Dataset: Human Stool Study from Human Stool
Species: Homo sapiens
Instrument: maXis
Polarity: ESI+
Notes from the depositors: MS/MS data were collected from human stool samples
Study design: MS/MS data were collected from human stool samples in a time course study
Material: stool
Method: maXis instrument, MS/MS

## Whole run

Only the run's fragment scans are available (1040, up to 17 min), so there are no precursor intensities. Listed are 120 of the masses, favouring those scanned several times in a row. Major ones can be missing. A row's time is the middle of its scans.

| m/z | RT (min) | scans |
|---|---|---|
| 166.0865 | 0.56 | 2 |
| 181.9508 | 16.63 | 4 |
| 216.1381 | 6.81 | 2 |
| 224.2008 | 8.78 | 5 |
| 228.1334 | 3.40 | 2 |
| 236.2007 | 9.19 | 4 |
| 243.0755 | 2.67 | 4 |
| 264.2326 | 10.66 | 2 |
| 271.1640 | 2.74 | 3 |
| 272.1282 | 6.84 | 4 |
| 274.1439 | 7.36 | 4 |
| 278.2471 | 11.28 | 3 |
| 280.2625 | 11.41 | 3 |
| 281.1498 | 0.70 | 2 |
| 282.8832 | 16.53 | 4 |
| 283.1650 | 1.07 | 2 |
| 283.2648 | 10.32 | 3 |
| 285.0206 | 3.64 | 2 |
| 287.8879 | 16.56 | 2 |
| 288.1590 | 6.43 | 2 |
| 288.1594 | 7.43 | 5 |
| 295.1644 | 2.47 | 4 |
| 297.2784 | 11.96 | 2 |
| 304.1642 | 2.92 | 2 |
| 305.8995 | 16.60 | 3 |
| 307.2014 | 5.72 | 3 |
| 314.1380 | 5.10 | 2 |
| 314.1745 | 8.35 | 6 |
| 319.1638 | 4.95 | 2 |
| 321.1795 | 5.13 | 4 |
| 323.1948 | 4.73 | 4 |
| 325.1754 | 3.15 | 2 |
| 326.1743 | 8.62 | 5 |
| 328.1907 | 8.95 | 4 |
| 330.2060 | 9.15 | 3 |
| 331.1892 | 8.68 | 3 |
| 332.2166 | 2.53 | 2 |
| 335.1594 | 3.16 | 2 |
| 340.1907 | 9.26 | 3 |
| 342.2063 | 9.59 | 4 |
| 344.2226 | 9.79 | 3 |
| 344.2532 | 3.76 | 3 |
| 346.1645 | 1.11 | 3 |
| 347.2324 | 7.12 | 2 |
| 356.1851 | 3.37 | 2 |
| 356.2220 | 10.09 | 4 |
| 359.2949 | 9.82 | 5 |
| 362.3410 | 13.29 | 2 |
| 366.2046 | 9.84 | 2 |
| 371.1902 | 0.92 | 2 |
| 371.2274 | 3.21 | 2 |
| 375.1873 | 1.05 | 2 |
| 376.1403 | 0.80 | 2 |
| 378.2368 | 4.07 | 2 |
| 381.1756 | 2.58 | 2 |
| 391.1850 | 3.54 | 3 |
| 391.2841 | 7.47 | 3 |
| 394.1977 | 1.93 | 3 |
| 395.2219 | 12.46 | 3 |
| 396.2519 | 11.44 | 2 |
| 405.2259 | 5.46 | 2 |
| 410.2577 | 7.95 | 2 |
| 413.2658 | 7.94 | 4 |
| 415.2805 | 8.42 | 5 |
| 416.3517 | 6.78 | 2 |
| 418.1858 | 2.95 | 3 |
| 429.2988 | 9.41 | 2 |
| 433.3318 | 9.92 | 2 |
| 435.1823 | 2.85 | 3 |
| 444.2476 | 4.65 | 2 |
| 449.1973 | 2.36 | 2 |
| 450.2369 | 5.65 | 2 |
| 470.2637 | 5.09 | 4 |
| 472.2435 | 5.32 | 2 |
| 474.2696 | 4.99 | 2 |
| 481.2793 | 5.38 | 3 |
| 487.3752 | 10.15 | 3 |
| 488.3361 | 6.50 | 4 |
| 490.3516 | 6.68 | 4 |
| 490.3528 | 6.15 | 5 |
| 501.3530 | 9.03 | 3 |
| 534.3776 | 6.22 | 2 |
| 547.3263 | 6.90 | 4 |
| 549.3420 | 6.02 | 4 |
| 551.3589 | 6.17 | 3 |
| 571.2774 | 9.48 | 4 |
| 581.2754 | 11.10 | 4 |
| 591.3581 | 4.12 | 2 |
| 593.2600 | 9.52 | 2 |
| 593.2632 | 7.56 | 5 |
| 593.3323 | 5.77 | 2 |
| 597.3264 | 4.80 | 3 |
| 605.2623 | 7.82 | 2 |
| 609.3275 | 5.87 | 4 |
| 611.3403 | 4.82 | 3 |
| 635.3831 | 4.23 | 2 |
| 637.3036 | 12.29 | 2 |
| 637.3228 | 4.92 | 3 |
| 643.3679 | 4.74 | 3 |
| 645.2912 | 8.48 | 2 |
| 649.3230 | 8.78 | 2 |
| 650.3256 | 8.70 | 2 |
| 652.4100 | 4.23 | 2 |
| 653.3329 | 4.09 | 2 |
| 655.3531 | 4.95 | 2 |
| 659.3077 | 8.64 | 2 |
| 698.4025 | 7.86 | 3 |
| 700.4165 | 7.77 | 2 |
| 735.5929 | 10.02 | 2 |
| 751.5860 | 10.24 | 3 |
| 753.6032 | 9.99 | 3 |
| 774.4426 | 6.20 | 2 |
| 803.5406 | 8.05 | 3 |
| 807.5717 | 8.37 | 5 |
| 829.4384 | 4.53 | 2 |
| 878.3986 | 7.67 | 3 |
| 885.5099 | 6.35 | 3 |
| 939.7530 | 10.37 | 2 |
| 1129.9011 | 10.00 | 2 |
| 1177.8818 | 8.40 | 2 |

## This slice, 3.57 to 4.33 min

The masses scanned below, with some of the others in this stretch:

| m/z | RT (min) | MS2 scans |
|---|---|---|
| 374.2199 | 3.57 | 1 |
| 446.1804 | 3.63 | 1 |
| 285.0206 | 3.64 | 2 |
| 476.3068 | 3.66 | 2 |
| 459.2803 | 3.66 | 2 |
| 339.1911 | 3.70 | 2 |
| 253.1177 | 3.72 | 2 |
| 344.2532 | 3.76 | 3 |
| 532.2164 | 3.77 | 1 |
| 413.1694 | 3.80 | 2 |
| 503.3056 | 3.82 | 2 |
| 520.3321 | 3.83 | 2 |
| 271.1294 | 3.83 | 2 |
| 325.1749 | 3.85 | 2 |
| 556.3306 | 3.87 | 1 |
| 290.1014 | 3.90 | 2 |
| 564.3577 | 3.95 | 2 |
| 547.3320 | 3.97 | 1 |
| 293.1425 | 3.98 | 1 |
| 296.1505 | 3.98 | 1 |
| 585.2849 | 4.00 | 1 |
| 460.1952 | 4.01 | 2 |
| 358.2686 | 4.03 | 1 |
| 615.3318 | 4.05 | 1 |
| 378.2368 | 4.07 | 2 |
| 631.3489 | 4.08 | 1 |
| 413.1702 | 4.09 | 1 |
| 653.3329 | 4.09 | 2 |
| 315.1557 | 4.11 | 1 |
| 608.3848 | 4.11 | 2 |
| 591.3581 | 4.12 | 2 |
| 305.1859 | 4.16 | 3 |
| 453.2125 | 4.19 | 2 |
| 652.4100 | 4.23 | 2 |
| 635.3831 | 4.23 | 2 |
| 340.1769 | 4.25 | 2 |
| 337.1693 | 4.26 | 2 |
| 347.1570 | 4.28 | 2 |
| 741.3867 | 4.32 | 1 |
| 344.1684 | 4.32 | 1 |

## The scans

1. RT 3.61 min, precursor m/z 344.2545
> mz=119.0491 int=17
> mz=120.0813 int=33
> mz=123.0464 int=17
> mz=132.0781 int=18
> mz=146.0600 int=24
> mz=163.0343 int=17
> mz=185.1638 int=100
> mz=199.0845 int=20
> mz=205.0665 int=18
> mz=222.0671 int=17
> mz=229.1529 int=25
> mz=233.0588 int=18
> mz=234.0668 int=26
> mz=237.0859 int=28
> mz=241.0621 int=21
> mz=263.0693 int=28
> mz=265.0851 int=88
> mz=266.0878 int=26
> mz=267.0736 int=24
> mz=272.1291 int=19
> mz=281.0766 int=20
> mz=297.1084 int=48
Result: Composition C17H34N3O4+; not identified further. A better scan would help confirm this. Much of the strong signal is not assigned to this ion.

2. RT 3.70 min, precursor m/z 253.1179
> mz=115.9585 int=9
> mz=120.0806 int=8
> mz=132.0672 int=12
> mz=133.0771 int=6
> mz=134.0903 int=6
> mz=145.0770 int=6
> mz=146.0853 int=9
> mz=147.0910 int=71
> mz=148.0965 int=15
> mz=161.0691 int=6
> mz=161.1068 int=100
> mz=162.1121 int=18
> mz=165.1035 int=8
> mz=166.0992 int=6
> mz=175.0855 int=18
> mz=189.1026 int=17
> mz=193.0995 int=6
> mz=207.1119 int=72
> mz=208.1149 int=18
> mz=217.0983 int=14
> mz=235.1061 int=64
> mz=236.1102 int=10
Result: Ion C12H17N2O4+, likely [M+H]+ of C12H16N2O4; structure open. Estimated probability 0.97. Likely class: Diazines.
Peak assignments:
120.0806 C8H10N+ (C4H7NO4 lost)
132.0672 C8H8N2+•
145.0770 C9H9N2+ (C3H8O4 lost)
147.0910 C9H11N2+ (C3H6O4 lost)
161.1068 C10H13N2+ (C2H4O4 lost)
175.0855 C10H11N2O+ (C2H6O3 lost)
189.1026 C11H13N2O+ (CH2O2 + H2O lost)
207.1119 C11H15N2O2+ (CH2O2 lost)
217.0983 C12H13N2O2+ (2 H2O lost)
235.1061 C12H15N2O3+ (H2O lost)
Structure candidates for C12H16N2O4 [M+H]+, most likely first:
3-ethyl-2,5-pyrazinedipropanoic acid, CCc1nc(CCC(=O)O)cnc1CCC(=O)O, p=43%
Cc1nc(CCC(=O)O)c(C)nc1CCC(=O)O, p=11%
O=C(O)CCCc1cnc(CCCC(=O)O)cn1 (in silico), p=3%
none of these, p=43%

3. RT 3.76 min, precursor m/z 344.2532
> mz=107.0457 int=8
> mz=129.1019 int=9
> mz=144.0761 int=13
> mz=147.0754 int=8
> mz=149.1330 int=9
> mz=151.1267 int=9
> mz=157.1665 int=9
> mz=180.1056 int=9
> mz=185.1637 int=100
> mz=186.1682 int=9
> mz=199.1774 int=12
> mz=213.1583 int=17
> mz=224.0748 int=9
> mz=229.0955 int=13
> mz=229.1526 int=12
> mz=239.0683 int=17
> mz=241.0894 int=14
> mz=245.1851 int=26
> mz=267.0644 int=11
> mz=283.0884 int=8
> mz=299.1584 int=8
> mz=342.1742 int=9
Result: Ion C17H34N3O4+, likely [M+H]+ of C17H33N3O4; structure open. Estimated probability 0.74.
Peak assignments:
107.0457 C2H7N2O3+
129.1019 C6H13N2O+
144.0761 C5H10N3O2+
147.0754 C5H11N2O3+ (C12H23NO lost)
149.1330 C11H17+ (C6H17N3O4 lost)
185.1637 C10H21N2O+ (C7H13NO3 lost)
213.1583 C11H21N2O2+ (C6H13NO2 lost)
229.1526 C11H21N2O3+ (C6H13NO lost)
245.1851 C12H25N2O3+ (C5H9NO lost)

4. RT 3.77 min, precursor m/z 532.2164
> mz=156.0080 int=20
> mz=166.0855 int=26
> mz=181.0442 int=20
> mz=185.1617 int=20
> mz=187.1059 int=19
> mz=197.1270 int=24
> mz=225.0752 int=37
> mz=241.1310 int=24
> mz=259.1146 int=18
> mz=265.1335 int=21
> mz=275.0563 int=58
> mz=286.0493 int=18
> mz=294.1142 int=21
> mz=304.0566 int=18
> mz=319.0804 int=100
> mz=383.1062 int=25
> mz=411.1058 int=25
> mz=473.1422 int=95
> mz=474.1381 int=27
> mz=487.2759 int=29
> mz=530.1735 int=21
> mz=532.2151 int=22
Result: Ion C27H34NO10+, likely [M]+ of C27H34NO10; structure open. A better scan would help confirm this. Estimated probability 0.71.
Peak assignments:
166.0855 C9H12NO2+
225.0752 C11H13O5+
241.1310 C12H19NO4+•
275.0563 C14H11O6+
304.0566 C15H12O7+•
319.0804 C16H15O7+
473.1422 C24H25O10+ (C3H9N lost)
474.1381 C23H24NO10+ (C4H10 lost)
532.2151 C27H34NO10+ (precursor)

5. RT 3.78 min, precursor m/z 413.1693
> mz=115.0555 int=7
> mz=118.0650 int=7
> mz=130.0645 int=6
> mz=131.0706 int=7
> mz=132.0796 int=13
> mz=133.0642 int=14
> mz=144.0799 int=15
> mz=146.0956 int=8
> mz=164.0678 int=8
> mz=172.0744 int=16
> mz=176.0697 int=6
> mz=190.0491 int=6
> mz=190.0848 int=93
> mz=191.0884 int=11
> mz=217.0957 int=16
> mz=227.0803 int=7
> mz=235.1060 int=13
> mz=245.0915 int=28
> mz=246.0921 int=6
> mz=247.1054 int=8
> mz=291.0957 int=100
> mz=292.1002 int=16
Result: Ion C22H25N2O6+, likely [M+H]+ of C22H24N2O6; structure open. Estimated probability 0.94. Likely class: Carboxylic acids and derivatives.
Peak assignments:
118.0650 C8H8N+
130.0645 C9H8N+
131.0706 C6H11O3+
132.0796 C9H10N+
133.0642 C9H9O+
144.0799 C10H10N+
146.0956 C10H12N+
172.0744 C11H10NO+
176.0697 C10H10NO2+
190.0491 C10H8NO3+
190.0848 C11H12NO2+
217.0957 C12H13N2O2+ (C10H12O4 lost)
227.0803 C13H11N2O2+ (C9H14O4 lost)
235.1060 C12H15N2O3+ (C10H10O3 lost)
245.0915 C13H13N2O3+ (C9H12O3 lost)
247.1054 C13H15N2O3+ (C9H10O3 lost)
291.0957 C14H15N2O5+ (C8H10O lost)
Structure candidates for C22H24N2O6 [M+H]+, most likely first:
O=C(O)CN1C(=O)C(NC(CC(O)c2ccccc2)C(=O)O)CCc2ccccc21 (in silico), p=19%
none of these, p=81%

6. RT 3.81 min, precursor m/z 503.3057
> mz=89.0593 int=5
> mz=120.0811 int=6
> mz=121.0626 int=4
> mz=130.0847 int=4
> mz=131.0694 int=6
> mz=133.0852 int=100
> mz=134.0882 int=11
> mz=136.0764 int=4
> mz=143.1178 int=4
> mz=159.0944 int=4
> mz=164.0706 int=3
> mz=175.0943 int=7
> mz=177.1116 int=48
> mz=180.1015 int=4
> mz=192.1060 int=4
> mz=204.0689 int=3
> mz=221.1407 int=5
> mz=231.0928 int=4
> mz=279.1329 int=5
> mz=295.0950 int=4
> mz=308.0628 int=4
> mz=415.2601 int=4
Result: [M+H]+ of C22H46O12, probably undecaethylene glycol, OCCOCCOCCOCCOCCOCCOCCOCCOCCOCCOCCO. Estimated probability 0.85. Likely class: Organooxygen compounds.
Peak assignments:
89.0593 C4H9O2+ (*CCOCCO)
131.0694 C6H11O3+
133.0852 C6H13O3+ (*CCOCCOCCO)
177.1116 C8H17O4+ (*CCOCCOCCOCCO)
Structure candidates for C22H46O12 [M+H]+, most likely first:
undecaethylene glycol, OCCOCCOCCOCCOCCOCCOCCOCCOCCOCCOCCO, p=85%
none of these, p=15%

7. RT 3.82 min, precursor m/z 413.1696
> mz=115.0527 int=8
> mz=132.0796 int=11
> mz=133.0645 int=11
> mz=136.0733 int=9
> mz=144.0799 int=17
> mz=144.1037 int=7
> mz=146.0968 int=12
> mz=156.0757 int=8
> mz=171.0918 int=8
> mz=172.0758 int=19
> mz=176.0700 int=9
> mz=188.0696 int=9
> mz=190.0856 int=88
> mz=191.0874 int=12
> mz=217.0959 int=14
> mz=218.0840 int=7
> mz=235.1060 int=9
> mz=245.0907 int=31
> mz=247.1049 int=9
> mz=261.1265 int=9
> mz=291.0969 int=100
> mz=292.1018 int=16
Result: Ion C22H25N2O6+, likely [M+H]+ of C22H24N2O6; structure open. Estimated probability 0.93. Likely class: Carboxylic acids and derivatives.
Peak assignments:
132.0796 C9H10N+
133.0645 C9H9O+
144.0799 C10H10N+
146.0968 C10H12N+
171.0918 C11H11N2+
172.0758 C11H10NO+
176.0700 C10H10NO2+
188.0696 C11H10NO2+
190.0856 C11H12NO2+
217.0959 C12H13N2O2+ (C10H12O4 lost)
235.1060 C12H15N2O3+ (C10H10O3 lost)
245.0907 C13H13N2O3+ (C9H12O3 lost)
261.1265 C19H17O+ (C3H8N2O5 lost)
291.0969 C14H15N2O5+ (C8H10O lost)
Structure candidates for C22H24N2O6 [M+H]+, most likely first:
O=C(O)CN1C(=O)C(NC(CC(O)c2ccccc2)C(=O)O)CCc2ccccc21 (in silico), p=19%
none of these, p=81%

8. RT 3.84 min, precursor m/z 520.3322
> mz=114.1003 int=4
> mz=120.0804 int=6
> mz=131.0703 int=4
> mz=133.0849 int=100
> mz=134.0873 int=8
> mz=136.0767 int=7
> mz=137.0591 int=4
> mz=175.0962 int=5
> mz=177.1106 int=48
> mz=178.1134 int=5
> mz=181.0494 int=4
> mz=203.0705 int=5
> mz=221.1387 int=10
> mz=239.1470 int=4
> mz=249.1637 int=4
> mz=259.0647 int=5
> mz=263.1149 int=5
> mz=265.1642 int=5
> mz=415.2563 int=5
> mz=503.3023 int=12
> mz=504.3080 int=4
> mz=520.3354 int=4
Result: Elutes with scan 6, and together they fit one molecule, C22H46O12, as [M+H]+ there and [M+NH4]+ here. [M+NH4]+ of C22H46O12, probably undecaethylene glycol, OCCOCCOCCOCCOCCOCCOCCOCCOCCOCCOCCO. Estimated probability 0.85.
Peak assignments:
131.0703 C6H11O3+
133.0849 C6H13O3+ (*CCOCCOCCO)
175.0962 C8H15O4+
177.1106 C8H17O4+ (*CCOCCOCCOCCO)
181.0494 C9H9O4+
203.0705 C12H11O3+
221.1387 C10H21O5+ (*CCOCCOCCOCCOCCO)
239.1470 C10H23O6+ (*OCCOCCOCCOCCOCCO)
249.1637 C19H21+
259.0647 C7H15O10+
265.1642 C12H25O6+ (*CCOCCOCCOCCOCCOCCO)
503.3023 C22H47O12+ (NH3 lost)
520.3354 C22H50NO12+ (precursor)
Structure candidates for C22H46O12 [M+NH4]+, most likely first:
undecaethylene glycol, OCCOCCOCCOCCOCCOCCOCCOCCOCCOCCOCCO, p=85%
none of these, p=15%

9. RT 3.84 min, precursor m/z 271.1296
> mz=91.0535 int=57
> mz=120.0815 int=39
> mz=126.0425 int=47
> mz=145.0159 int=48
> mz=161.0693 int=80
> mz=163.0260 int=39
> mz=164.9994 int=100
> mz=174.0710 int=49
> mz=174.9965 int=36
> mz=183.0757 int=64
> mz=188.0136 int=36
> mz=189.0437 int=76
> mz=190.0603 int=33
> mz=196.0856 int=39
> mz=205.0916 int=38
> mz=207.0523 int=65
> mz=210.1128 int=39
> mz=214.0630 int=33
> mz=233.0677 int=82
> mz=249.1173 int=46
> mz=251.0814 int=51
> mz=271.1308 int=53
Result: Fragments with one fitting formula: 120.0815 C8H10N+. Often a marker: 120.0815 (phenylalanine immonium); isomers are possible.

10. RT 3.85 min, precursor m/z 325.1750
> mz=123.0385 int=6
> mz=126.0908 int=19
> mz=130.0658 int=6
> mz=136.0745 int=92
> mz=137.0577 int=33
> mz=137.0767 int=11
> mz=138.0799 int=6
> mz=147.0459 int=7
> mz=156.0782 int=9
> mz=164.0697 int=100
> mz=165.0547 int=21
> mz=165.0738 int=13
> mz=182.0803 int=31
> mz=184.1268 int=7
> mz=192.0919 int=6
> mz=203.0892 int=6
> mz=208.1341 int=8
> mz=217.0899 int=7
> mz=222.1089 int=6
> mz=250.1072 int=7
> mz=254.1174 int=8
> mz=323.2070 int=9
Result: Tentative composition C16H25N2O5+. The call may need more than this one scan. Estimated probability 0.69.
Peak assignments:
126.0908 C7H12NO+ (C9H13NO4 lost)
130.0658 C9H8N+ (C7H17NO5 lost)
136.0745 C8H10NO+ (C8H15NO4 lost)
164.0697 C9H10NO2+ (C7H15NO3 lost)
165.0547 C9H9O3+ (C7H16N2O2 lost)
182.0803 C9H12NO3+ (C7H13NO2 lost)
208.1341 C12H18NO2+ (C4H7NO3 lost)
250.1072 C13H16NO4+ (C3H9NO lost)
254.1174 C16H16NO2+

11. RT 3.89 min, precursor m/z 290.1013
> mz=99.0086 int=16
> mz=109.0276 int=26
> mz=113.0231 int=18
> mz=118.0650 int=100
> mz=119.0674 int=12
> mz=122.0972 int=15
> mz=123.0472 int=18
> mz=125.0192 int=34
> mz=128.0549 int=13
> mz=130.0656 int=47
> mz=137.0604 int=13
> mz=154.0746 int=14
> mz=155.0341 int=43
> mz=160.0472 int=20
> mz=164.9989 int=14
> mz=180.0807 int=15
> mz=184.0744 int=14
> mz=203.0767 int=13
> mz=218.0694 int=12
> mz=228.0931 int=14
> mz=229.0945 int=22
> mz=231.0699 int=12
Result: Fragments with one fitting formula: 130.0656 C9H8N+, 122.0972 C8H12N+, 118.0650 C8H8N+, 113.0231 C5H5O3+, 99.0086 C4H3O3+. Often a marker: 130.0656 (indole methylene); isomers are possible.

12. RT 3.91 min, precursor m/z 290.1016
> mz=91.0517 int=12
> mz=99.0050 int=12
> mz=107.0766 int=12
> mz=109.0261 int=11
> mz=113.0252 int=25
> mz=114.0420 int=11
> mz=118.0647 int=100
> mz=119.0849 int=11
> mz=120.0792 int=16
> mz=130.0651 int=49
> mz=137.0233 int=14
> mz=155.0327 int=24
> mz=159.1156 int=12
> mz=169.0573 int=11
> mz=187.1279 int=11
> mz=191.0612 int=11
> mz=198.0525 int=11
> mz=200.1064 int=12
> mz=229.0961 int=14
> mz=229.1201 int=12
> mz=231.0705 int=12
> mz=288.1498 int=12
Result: Tentative composition C15H16NO5+. Estimated probability 0.53.
Peak assignments:
118.0647 C8H8N+ (C7H8O5 lost)
119.0849 C9H11+ (C6H5NO5 lost)
130.0651 C9H8N+ (C6H8O5 lost)
137.0233 C7H5O3+ (C8H11NO2 lost)
155.0327 C7H7O4+ (C8H9NO lost)
159.1156 C12H15+ (C3HNO5 lost)
198.0525 C9H10O5+•
200.1064 C13H14NO+ (C2H2O4 lost)

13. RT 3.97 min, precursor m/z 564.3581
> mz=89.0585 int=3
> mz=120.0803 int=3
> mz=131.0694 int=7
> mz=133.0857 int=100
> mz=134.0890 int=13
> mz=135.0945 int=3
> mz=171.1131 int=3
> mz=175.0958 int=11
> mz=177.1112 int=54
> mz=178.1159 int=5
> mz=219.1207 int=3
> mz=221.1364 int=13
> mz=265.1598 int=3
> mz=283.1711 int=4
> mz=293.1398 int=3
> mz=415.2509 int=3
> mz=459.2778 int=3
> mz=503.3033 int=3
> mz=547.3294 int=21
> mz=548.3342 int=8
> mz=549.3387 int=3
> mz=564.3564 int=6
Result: [M+NH4]+ of C24H50O13, probably dodecaethylene glycol, OCCOCCOCCOCCOCCOCCOCCOCCOCCOCCOCCOCCO. Estimated probability 0.80.
Peak assignments:
131.0694 C6H11O3+
133.0857 C6H13O3+ (*CCOCCOCCO)
175.0958 C8H15O4+
177.1112 C8H17O4+ (*CCOCCOCCOCCO)
221.1364 C10H21O5+ (*CCOCCOCCOCCOCCO)
547.3294 C24H51O13+ (NH3 lost)
564.3564 C24H54NO13+ (precursor)
Structure candidates for C24H50O13 [M+NH4]+, most likely first:
dodecaethylene glycol, OCCOCCOCCOCCOCCOCCOCCOCCOCCOCCOCCOCCO, p=80%
none of these, p=20%

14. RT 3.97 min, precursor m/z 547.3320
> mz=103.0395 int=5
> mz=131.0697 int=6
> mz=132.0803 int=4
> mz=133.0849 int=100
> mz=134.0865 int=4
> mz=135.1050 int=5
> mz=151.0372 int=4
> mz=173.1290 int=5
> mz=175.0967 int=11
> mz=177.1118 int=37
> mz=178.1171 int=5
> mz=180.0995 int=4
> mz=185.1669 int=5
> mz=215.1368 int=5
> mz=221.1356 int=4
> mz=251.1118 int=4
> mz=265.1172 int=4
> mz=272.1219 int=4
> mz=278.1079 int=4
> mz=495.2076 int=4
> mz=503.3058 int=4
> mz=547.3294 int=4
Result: Comes out with scan 13, and together they fit one molecule, C24H50O13, as [M+NH4]+ there and [M+H]+ here. [M+H]+ of C24H50O13, probably dodecaethylene glycol, OCCOCCOCCOCCOCCOCCOCCOCCOCCOCCOCCOCCO. Estimated probability 0.83. Likely class: Organooxygen compounds.
Peak assignments:
103.0395 C4H7O3+
131.0697 C6H11O3+
133.0849 C6H13O3+ (*CCOCCOCCO)
175.0967 C8H15O4+
177.1118 C8H17O4+ (*CCOCCOCCOCCO)
251.1118 C10H19O7+
503.3058 C22H47O12+ (C2H4O lost)
547.3294 C24H51O13+ (precursor)
Structure candidates for C24H50O13 [M+H]+, most likely first:
dodecaethylene glycol, OCCOCCOCCOCCOCCOCCOCCOCCOCCOCCOCCOCCO, p=83%
OCCOCCOCCOCCOCCOCCCCOCCOCCOCCOCCOCCOO, p=5%
none of these, p=12%

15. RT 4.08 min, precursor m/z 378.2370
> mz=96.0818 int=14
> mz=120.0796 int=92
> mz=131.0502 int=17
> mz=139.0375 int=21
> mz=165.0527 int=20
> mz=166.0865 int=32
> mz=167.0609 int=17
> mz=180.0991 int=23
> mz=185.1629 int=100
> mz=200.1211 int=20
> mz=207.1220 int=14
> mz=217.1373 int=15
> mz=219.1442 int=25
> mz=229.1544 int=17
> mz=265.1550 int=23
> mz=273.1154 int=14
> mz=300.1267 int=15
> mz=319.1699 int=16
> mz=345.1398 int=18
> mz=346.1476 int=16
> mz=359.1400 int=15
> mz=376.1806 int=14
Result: Tentative composition C20H32N3O4+. A better scan would help confirm this.

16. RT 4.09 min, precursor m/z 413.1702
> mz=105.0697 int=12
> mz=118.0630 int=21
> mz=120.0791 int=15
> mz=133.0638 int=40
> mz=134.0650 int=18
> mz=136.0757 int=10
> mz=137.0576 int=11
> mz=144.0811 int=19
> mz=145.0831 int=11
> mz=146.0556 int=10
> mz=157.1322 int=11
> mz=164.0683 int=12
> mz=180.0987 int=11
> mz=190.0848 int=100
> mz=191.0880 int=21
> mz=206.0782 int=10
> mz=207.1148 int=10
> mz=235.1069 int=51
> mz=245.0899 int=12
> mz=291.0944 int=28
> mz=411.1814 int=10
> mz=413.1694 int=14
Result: Ion C22H25N2O6+, likely [M+H]+ of C22H24N2O6; structure open. Estimated probability 0.88. Likely class: Carboxylic acids and derivatives.
Peak assignments:
105.0697 C8H9+
133.0638 C9H9O+
136.0757 C8H10NO+
144.0811 C10H10N+
157.1322 C8H17N2O+
190.0848 C11H12NO2+
235.1069 C12H15N2O3+ (C10H10O3 lost)
245.0899 C13H13N2O3+ (C9H12O3 lost)
413.1694 C22H25N2O6+ (precursor)
Structure candidates for C22H24N2O6 [M+H]+, most likely first:
O=C(O)CN1C(=O)C(NC(CC(O)c2ccccc2)C(=O)O)CCc2ccccc21 (in silico), p=10%
O=C(O)CN1C(=O)C(NC(CCc2cccc(O)c2)C(=O)O)CCc2ccccc21 (in silico), p=4%
O=C(O)CN1C(=O)C(NC(CCc2ccc(O)cc2)C(=O)O)CCc2ccccc21 (in silico), p=4%
none of these, p=82%

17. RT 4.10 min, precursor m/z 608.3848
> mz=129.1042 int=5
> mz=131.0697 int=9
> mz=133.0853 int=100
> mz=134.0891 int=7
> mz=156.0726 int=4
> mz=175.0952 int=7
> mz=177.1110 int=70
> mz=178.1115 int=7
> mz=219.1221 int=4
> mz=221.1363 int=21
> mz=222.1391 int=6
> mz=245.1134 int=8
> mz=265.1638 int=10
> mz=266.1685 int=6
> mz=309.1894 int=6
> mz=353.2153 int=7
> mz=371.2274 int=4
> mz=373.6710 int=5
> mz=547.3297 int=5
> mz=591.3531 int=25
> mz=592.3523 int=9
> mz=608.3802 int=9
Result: [M+NH4]+ of C26H54O14, probably HO-PEG13-OH, OCCOCCOCCOCCOCCOCCOCCOCCOCCOCCOCCOCCOCCO. Estimated probability 0.72.
Peak assignments:
131.0697 C6H11O3+
133.0853 C6H13O3+ (*CCOCCOCCO)
175.0952 C8H15O4+
177.1110 C8H17O4+ (*CCOCCOCCOCCO)
219.1221 C10H19O5+
221.1363 C10H21O5+ (*CCOCCOCCOCCOCCO)
265.1638 C12H25O6+ (*CCOCCOCCOCCOCCOCCO)
309.1894 C14H29O7+ (*CCOCCOCCOCCOCCOCCOCCO)
371.2274 C16H35O9+ (*OCCOCCOCCOCCOCCOCCOCCOCCO)
547.3297 C24H51O13+ (*OCCOCCOCCOCCOCCOCCOCCOCCOCCOCCOCCOCCO)
591.3531 C26H55O14+ (NH3 lost)
592.3523 C25H54NO14+ (CH4 lost)
608.3802 C26H58NO14+ (precursor)
Structure candidates for C26H54O14 [M+NH4]+, most likely first:
HO-PEG13-OH, OCCOCCOCCOCCOCCOCCOCCOCCOCCOCCOCCOCCOCCO, p=72%
none of these, p=28%

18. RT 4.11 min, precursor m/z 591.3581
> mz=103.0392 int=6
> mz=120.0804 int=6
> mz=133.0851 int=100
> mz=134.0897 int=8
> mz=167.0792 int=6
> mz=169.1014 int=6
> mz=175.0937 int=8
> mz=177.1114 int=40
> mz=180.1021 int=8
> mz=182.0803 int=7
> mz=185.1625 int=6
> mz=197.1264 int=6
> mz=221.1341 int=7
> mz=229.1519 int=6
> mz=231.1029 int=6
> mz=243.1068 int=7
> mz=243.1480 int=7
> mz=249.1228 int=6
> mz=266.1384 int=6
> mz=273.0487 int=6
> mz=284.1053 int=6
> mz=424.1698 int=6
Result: Comes out with scan 17, and together they fit one molecule, C26H54O14, as [M+NH4]+ there and [M+H]+ here. [M+H]+ of C26H54O14, probably HO-PEG13-OH, OCCOCCOCCOCCOCCOCCOCCOCCOCCOCCOCCOCCOCCO. Estimated probability 0.85.
Peak assignments:
103.0392 C4H7O3+
133.0851 C6H13O3+ (*CCOCCOCCO)
169.1014 C13H13+
177.1114 C8H17O4+ (*CCOCCOCCOCCO)
231.1029 C14H15O3+
243.1068 C8H19O8+
Structure candidates for C26H54O14 [M+H]+, most likely first:
HO-PEG13-OH, OCCOCCOCCOCCOCCOCCOCCOCCOCCOCCOCCOCCOCCO, p=85%
none of these, p=15%

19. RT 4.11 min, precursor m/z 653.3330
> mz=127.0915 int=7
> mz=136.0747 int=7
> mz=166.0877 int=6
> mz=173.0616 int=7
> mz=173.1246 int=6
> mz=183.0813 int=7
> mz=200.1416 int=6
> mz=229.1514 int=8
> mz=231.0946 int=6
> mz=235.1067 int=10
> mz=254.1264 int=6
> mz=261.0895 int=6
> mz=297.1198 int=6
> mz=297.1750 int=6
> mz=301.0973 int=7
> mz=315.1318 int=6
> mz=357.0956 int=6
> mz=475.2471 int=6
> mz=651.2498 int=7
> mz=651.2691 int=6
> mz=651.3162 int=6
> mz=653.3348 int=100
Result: Tentative composition C28H54NaO15+. Another ion of the same compound would help confirm this.

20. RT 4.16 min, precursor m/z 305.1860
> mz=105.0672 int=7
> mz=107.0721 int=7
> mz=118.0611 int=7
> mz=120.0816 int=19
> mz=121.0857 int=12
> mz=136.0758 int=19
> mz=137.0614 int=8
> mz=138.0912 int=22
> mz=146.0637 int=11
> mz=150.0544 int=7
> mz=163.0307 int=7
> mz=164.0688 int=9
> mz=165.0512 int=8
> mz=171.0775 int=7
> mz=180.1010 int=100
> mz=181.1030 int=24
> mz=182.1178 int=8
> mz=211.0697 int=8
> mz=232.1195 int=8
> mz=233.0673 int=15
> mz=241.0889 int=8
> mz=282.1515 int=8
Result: Tentative composition C17H25N2O3+. Estimated probability 0.55.
Peak assignments:
120.0816 C8H10N+ (C9H15NO3 lost)
121.0857 C5H13O3+ (C12H12N2 lost)
136.0758 C8H10NO+ (C9H15NO2 lost)
138.0912 C8H12NO+ (C9H13NO2 lost)
150.0544 C8H8NO2+ (C9H17NO lost)
180.1010 C10H14NO2+ (C7H11NO lost)
182.1178 C10H16NO2+ (C7H9NO lost)

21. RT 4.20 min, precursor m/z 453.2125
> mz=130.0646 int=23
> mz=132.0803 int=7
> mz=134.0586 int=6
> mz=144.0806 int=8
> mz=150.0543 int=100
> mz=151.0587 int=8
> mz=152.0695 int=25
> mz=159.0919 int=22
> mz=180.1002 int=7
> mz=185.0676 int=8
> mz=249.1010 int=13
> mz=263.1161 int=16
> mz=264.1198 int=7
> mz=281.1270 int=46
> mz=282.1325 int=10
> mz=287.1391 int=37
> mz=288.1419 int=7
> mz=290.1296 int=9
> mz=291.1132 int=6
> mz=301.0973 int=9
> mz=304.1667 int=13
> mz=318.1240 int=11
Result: Ion C24H29N4O5+, likely [M+H]+ of C24H28N4O5; structure open. Estimated probability 0.75.
Peak assignments:
130.0646 C9H8N+
132.0803 C9H10N+
144.0806 C10H10N+
150.0543 C8H8NO2+
152.0695 C8H10NO2+
159.0919 C10H11N2+
249.1010 C16H13N2O+
263.1161 C17H15N2O+ (C7H14N2O4 lost)
281.1270 C17H17N2O2+ (C7H12N2O3 lost)
287.1391 C16H19N2O3+ (C8H10N2O2 lost)
291.1132 C18H15N2O2+ (C6H14N2O3 lost)
318.1240 C19H16N3O2+ (C5H13NO3 lost)

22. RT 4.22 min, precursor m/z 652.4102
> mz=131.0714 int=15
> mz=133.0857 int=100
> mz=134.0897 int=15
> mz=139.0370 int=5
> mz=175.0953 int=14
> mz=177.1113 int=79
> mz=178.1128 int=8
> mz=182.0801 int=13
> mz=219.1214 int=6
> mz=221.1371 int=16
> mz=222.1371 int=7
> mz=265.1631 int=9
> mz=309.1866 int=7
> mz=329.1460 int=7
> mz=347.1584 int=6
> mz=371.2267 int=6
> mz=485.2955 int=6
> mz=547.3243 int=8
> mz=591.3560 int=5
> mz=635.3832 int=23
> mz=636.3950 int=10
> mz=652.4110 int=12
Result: [M+NH4]+ of C28H58O15; best candidate, uncertain: HO-PEG14-OH, OCCOCCOCCOCCOCCOCCOCCOCCOCCOCCOCCOCCOCCOCCO. Estimated probability 0.50. Likely class: Organooxygen compounds.
Peak assignments:
133.0857 C6H13O3+
175.0953 C8H15O4+
177.1113 C8H17O4+
182.0801 C9H12NO3+
219.1214 C10H19O5+
221.1371 C10H21O5+
265.1631 C12H25O6+
309.1866 C21H25O2+
371.2267 C16H35O9+
591.3560 C26H55O14+ (C2H7NO lost)
635.3832 C28H59O15+ (NH3 lost)
652.4110 C28H62NO15+ (precursor)
Structure candidates for C28H58O15 [M+NH4]+, most likely first:
HO-PEG14-OH, OCCOCCOCCOCCOCCOCCOCCOCCOCCOCCOCCOCCOCCOCCO, p=50%
none of these, p=50%

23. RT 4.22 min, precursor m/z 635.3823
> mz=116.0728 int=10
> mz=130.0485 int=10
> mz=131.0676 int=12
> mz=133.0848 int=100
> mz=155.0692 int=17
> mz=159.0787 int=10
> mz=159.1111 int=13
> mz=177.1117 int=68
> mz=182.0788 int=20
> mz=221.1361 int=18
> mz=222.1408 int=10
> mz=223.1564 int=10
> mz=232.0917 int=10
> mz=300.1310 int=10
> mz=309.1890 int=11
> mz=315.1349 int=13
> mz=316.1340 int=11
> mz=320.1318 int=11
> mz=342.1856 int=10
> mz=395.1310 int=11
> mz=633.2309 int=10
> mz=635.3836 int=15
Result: Comes out with scan 22, and together they fit one molecule, C28H58O15, as [M+NH4]+ there and [M+H]+ here. [M+H]+ of C28H58O15, probably HO-PEG14-OH, OCCOCCOCCOCCOCCOCCOCCOCCOCCOCCOCCOCCOCCOCCO. Estimated probability 0.83. Likely class: Organooxygen compounds.
Peak assignments:
133.0848 C6H13O3+ (*CCOCCOCCO)
155.0692 C8H11O3+
177.1117 C8H17O4+ (*CCOCCOCCOCCO)
222.1408 C17H18+•
309.1890 C14H29O7+ (*CCOCCOCCOCCOCCOCCOCCO)
315.1349 C22H19O2+
635.3836 C28H59O15+ (precursor)
Structure candidates for C28H58O15 [M+H]+, most likely first:
HO-PEG14-OH, OCCOCCOCCOCCOCCOCCOCCOCCOCCOCCOCCOCCOCCOCCO, p=83%
none of these, p=17%

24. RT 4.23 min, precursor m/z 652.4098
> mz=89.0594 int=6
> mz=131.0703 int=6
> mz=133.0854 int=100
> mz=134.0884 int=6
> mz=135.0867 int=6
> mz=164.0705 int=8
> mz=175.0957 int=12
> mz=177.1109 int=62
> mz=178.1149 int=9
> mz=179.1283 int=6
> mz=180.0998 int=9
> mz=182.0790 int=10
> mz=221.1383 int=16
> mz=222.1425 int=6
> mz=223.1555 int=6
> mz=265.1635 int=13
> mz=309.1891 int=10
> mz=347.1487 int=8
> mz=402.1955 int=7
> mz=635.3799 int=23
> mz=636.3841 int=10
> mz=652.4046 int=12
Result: Appears at about the same time as scan 23, and together they fit one molecule, C28H58O15, as [M+H]+ there and [M+NH4]+ here. So this ion is probably C28H62NO15+.
Peak assignments:
89.0594 C4H9O2+
131.0703 C6H11O3+
133.0854 C6H13O3+
164.0705 C9H10NO2+
175.0957 C8H15O4+
177.1109 C8H17O4+
179.1283 C8H19O4+
221.1383 C10H21O5+
265.1635 C12H25O6+
309.1891 C14H29O7+
347.1487 C19H23O6+
635.3799 C28H59O15+ (NH3 lost)
652.4046 C28H62NO15+ (precursor)

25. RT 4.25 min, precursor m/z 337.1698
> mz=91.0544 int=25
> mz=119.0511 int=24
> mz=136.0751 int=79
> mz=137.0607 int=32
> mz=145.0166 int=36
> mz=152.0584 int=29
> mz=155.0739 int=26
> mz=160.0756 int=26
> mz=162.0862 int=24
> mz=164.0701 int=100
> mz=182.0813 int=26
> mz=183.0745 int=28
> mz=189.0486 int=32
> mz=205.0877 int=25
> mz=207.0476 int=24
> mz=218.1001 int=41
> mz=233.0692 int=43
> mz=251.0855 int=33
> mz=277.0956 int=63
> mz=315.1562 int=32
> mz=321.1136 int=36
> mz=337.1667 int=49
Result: Fragments with one fitting formula: 91.0544 C7H7+. Often a marker: 91.0544 (benzyl or tropylium); isomers are possible.

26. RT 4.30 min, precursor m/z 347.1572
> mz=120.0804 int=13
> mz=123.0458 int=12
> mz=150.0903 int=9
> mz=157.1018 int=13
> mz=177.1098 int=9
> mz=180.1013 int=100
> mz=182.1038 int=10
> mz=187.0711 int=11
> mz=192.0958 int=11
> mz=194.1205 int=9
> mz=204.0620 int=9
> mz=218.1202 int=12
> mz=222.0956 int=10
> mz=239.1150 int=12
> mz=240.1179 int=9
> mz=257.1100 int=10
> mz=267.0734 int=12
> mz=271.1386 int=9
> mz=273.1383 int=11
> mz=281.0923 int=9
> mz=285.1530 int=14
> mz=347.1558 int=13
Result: Fragments with one fitting formula: 157.1018 C12H13+, 120.0804 C8H10N+.

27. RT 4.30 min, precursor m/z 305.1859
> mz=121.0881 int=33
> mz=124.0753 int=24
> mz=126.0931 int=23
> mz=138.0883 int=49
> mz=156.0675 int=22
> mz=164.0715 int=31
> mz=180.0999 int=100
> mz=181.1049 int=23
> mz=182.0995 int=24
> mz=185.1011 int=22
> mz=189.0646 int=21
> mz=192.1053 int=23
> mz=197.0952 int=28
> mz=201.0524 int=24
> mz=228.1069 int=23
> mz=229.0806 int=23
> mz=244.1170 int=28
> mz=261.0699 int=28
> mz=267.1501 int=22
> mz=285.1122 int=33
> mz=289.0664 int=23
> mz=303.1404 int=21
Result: Tentative composition C17H25N2O3+. Much of the strong signal is not assigned to this ion.

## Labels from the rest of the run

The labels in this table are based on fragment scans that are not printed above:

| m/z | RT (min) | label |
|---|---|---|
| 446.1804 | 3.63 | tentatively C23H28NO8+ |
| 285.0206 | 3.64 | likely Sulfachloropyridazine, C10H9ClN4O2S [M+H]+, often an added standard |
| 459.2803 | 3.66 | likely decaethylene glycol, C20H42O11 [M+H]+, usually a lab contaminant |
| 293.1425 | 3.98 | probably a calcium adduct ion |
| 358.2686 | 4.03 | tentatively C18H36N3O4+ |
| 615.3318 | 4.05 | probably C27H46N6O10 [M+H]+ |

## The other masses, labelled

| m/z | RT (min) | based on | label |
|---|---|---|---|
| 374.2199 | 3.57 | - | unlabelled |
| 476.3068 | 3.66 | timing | probably [M+NH4]+ of the molecule that gives 459.2803 (likely decaethylene glycol), usually a lab contaminant |
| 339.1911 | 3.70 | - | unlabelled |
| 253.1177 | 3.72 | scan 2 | probably C12H16N2O4 [M+H]+ |
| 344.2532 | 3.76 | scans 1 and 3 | probably C17H33N3O4 [M+H]+ |
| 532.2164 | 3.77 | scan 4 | probably C27H34NO10 [M]+ |
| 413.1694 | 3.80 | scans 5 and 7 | probably C22H24N2O6 [M+H]+ |
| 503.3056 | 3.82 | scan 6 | likely undecaethylene glycol, C22H46O12 [M+H]+, usually a lab contaminant |
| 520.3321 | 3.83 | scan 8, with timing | probably [M+NH4]+ of the molecule that gives 503.3056 (likely undecaethylene glycol), usually a lab contaminant |
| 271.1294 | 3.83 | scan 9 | unlabelled |
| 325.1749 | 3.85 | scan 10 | tentatively C16H25N2O5+ |
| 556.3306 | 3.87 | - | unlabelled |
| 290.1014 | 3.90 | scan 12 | tentatively C15H16NO5+ |
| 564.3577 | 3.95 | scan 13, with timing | probably [M+NH4]+ of the molecule that gives 547.3320 (likely dodecaethylene glycol), usually a lab contaminant |
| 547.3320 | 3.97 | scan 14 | likely dodecaethylene glycol, C24H50O13 [M+H]+, usually a lab contaminant |
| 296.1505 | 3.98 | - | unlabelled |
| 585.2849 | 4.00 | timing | probably [M+K]+ of the molecule that gives 547.3320 (likely dodecaethylene glycol), usually a lab contaminant |
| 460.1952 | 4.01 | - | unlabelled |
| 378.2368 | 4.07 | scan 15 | tentatively C20H32N3O4+ |
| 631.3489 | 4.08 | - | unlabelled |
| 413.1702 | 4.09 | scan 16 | probably C22H24N2O6 [M+H]+ |
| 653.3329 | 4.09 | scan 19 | tentatively C28H54NaO15+ |
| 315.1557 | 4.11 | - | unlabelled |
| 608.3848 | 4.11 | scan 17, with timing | probably [M+NH4]+ of the molecule that gives 591.3581 (likely HO-PEG13-OH), usually a lab contaminant |
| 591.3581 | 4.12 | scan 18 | likely HO-PEG13-OH, C26H54O14 [M+H]+, usually a lab contaminant |
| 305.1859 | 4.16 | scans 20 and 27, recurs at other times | tentatively C17H25N2O3+ (perhaps background, or a peak's tail) |
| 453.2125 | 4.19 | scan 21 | probably C24H28N4O5 [M+H]+ |
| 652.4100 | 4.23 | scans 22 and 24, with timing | probably [M+NH4]+ of the molecule that gives 635.3831 (likely HO-PEG14-OH), usually a lab contaminant |
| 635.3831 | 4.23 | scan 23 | likely HO-PEG14-OH, C28H58O15 [M+H]+, usually a lab contaminant |
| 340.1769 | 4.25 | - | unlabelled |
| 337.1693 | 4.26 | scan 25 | unlabelled |
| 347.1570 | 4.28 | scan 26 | unlabelled |
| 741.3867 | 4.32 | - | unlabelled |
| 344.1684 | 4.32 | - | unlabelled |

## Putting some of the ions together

- At 3.66 min, 2 masses probably come from one molecule, likely decaethylene glycol (C20H42O11), usually a lab contaminant: 459.2803 [M+H]+ and 476.3068 [M+NH4]+.
- At 3.82 min, 2 masses probably come from one molecule, likely undecaethylene glycol (C22H46O12), usually a lab contaminant: 503.3056 [M+H]+ and 520.3321 [M+NH4]+.
- At 3.97 min, 3 masses probably come from one molecule, likely dodecaethylene glycol (C24H50O13), usually a lab contaminant: 547.3320 [M+H]+, 564.3577 [M+NH4]+ and 585.2849 [M+K]+.
- At 4.12 min, 2 masses probably come from one molecule, likely HO-PEG13-OH (C26H54O14), usually a lab contaminant: 591.3581 [M+H]+ and 608.3848 [M+NH4]+.
- At 4.23 min, 2 masses probably come from one molecule, likely HO-PEG14-OH (C28H58O15), usually a lab contaminant: 635.3831 [M+H]+ and 652.4100 [M+NH4]+.